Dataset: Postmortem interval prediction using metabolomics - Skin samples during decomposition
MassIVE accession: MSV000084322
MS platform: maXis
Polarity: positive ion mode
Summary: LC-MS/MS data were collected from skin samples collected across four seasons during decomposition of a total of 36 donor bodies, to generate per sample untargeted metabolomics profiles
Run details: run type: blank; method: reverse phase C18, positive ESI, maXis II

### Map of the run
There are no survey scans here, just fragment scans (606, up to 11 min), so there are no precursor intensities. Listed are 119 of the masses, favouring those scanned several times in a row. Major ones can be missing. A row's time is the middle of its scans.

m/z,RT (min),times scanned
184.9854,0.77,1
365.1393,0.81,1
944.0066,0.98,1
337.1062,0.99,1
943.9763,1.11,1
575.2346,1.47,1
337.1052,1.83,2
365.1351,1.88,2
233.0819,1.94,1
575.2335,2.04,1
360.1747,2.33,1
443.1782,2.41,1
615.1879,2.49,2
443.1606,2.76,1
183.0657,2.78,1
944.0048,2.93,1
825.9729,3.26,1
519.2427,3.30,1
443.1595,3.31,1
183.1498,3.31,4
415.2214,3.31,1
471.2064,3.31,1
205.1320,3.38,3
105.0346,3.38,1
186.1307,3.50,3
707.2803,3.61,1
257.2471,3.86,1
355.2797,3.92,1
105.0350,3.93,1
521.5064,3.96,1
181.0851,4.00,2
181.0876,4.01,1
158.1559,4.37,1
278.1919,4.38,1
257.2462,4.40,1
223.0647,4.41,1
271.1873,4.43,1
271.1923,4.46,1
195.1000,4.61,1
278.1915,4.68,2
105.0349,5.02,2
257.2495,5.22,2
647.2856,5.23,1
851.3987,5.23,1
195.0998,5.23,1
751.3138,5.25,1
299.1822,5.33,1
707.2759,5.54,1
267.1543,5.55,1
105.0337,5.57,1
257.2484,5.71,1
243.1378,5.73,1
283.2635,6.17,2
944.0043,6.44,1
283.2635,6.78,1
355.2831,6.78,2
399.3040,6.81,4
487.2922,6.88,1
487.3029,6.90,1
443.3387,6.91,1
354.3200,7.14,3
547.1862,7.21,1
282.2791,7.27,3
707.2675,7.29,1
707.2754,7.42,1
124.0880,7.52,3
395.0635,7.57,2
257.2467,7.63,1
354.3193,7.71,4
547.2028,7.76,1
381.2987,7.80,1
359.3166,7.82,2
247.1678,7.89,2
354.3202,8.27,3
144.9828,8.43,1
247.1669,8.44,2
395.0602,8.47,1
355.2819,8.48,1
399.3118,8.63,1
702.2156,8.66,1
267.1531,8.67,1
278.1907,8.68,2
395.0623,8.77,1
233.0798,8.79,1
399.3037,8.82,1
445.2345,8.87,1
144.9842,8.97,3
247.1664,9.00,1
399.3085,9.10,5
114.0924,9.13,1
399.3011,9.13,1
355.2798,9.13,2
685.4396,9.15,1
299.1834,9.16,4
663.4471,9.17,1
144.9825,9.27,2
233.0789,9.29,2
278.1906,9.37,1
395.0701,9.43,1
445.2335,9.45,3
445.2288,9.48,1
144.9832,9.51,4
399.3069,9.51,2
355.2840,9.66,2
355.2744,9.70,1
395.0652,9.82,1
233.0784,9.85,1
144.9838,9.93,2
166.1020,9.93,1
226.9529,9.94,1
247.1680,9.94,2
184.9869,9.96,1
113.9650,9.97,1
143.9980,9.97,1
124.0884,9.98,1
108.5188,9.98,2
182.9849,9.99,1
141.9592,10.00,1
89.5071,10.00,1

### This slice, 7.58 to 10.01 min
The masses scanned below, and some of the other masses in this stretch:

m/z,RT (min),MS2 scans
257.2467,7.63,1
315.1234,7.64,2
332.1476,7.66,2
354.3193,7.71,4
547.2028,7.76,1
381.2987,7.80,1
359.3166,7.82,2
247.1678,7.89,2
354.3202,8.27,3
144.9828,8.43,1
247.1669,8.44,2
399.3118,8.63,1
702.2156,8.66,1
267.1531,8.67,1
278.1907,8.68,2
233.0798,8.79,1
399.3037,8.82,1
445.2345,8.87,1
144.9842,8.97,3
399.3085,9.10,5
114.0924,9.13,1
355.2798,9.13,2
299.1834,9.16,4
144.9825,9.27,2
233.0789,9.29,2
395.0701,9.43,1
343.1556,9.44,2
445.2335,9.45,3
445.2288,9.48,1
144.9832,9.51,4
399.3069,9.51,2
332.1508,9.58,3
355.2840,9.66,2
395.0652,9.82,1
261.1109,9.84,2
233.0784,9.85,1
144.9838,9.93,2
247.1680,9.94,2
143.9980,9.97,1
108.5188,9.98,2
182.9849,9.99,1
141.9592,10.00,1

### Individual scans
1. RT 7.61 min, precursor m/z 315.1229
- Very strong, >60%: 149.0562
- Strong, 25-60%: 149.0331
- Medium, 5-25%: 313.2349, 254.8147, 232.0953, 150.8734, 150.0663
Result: Ion formula probably C18H19O5+. This scan alone may not settle the call. Much of the strong signal is not assigned to this ion.

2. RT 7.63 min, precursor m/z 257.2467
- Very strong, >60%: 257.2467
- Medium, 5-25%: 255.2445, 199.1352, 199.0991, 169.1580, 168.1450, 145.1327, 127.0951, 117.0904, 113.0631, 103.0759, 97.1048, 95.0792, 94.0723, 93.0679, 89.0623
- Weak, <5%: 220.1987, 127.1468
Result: The ion is C16H33O2+. This scan alone may not settle the call.

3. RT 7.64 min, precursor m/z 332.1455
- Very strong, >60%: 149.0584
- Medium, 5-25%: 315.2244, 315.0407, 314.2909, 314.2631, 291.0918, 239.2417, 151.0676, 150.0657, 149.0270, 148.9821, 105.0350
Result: The ion is C18H22NO5+. This scan alone may not settle the call.
Peak formulas, by exact mass:
105.0350 C7H5O+
149.0584 C9H9O2+

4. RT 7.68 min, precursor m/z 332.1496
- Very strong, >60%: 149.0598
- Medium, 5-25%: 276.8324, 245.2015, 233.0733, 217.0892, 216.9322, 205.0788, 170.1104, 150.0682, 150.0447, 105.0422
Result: The ion is C18H22NO5+. This scan alone may not settle the call.
Peak formulas, by exact mass:
149.0598 C9H9O2+

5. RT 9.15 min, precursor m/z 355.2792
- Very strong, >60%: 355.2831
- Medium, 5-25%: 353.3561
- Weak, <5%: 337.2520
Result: Ion formula probably C21H39O4+. This scan alone may not settle the call.

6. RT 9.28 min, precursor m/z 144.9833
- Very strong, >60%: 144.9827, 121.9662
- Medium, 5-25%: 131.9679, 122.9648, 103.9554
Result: The ion is C5H2N2NaS+. This scan alone may not settle the call. Much of the strong signal is not assigned to this ion.

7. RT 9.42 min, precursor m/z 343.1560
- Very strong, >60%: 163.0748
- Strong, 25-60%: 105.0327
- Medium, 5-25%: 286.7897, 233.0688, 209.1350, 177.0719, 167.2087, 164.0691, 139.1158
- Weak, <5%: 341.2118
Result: Likely Di(propylene glycol) dibenzoate, CC(COCC(C)OC(=O)c1ccccc1)OC(=O)c1ccccc1 (C20H22O5, [M+H]+).
Ranked candidates for C20H22O5 [M+H]+:
Di(propylene glycol) dibenzoate, CC(COCC(C)OC(=O)c1ccccc1)OC(=O)c1ccccc1, p=0.77
none of these, p=0.23
Peak formulas, by exact mass:
105.0327 C7H5O+ benzoyl
163.0748 C10H11O2+ (piece *CC(C)OC(=O)c1ccccc1)
177.0719 C14H9+

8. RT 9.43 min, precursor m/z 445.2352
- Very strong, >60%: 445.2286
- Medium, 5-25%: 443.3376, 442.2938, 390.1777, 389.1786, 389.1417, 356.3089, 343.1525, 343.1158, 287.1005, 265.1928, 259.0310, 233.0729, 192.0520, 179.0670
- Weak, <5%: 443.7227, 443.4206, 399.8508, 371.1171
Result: Ion formula probably C20H39NaO7P+. This scan alone may not settle the call.

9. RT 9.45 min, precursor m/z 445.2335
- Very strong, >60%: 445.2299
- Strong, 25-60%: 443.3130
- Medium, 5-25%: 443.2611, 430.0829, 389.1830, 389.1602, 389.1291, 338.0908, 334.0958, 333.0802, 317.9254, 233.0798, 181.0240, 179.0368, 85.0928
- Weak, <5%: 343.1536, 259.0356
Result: Ion formula probably C20H39NaO7P+. This scan alone may not settle the call.

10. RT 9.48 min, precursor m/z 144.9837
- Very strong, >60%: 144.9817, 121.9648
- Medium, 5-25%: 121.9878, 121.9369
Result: Ion formula probably C5H2N2NaS+. Much of the strong signal is not assigned to this ion.

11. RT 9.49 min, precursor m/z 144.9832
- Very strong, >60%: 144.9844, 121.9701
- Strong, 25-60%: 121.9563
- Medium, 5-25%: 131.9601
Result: Ion formula probably C5H2N2NaS+. Much of the strong signal is not assigned to this ion.

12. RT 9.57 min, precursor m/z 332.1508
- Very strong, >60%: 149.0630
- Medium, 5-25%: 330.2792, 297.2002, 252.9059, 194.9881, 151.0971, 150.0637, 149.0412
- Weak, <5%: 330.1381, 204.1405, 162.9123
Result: The ion is C18H22NO5+. This scan alone may not settle the call. Much of the strong signal is not assigned to this ion.

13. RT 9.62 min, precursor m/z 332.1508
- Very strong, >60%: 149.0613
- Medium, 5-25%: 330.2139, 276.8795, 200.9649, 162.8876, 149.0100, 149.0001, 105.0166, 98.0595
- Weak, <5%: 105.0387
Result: The ion is C18H22NO5+. This scan alone may not settle the call.
Peak formulas, by exact mass:
98.0595 C5H8NO+
105.0166 C3H5O4+
149.0613 C9H9O2+

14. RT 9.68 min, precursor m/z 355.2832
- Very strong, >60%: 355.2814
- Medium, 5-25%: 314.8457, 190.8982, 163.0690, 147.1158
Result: Ion formula probably C21H39O4+.

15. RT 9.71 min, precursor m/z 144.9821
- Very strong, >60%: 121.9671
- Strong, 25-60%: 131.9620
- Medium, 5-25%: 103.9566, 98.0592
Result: Probably not a sample metabolite as such: chromium adduct ion, CrC2H7NO3+.

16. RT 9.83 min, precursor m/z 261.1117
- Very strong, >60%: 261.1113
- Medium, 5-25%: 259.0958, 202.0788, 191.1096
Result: The ion is C13H18NaO4+. Another ion of the same compound would help confirm this.

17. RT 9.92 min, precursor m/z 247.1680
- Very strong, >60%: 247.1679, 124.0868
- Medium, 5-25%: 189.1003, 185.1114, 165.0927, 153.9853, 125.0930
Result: Ion formula probably C12H19N6+. This scan alone may not settle the call.
Peak formulas, by exact mass:
124.0868 C6H10N3+
247.1679 C12H19N6+ (precursor)

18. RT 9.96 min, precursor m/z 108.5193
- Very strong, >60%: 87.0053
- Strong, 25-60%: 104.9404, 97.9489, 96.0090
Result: Likely inorganic or metal-containing ion. This scan alone may not settle the call.

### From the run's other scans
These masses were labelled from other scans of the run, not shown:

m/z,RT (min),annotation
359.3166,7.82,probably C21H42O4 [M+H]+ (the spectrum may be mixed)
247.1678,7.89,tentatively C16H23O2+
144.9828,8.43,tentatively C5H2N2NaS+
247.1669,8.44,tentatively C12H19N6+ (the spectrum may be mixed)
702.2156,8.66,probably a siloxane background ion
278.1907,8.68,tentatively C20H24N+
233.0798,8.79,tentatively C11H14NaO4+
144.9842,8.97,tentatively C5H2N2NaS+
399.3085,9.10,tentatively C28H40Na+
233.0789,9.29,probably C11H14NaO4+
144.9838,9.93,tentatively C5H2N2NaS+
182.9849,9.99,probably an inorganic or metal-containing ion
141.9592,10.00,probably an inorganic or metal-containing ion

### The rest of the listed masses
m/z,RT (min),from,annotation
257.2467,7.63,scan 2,probably C16H33O2+
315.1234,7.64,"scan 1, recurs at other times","tentatively C18H19O5+ (the spectrum may be mixed) (perhaps background, or a peak's tail)"
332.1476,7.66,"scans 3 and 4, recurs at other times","probably C18H22NO5+ (perhaps background, or a peak's tail)"
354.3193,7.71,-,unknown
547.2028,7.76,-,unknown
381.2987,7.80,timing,probably [M+Na]+ of the molecule that gives 359.3166 (C21H42O4)
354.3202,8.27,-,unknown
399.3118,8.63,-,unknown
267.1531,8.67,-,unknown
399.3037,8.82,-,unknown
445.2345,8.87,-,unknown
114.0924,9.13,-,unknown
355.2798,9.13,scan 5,tentatively C21H39O4+
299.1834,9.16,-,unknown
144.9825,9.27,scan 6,probably C5H2N2NaS+ (the spectrum may be mixed)
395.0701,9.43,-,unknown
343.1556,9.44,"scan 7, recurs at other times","likely Di(propylene glycol) dibenzoate, C20H22O5 [M+H]+, usually a lab contaminant (perhaps background, or a peak's tail)"
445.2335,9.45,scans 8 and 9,tentatively C20H39NaO7P+
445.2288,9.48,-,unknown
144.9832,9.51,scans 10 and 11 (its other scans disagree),tentatively C5H2N2NaS+ (the spectrum may be mixed)
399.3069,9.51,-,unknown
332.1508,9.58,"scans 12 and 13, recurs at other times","probably C18H22NO5+ (the spectrum may be mixed) (perhaps background, or a peak's tail)"
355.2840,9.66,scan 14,tentatively C21H39O4+
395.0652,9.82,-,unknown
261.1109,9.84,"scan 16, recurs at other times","probably C13H18NaO4+ (perhaps background, or a peak's tail)"
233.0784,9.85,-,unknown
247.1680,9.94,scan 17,tentatively C12H19N6+
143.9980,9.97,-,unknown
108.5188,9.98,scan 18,probably an inorganic or metal-containing ion

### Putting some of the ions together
- At 7.82 min, 2 masses probably come from one molecule, C21H42O4: 359.3166 [M+H]+ and 381.2987 [M+Na]+.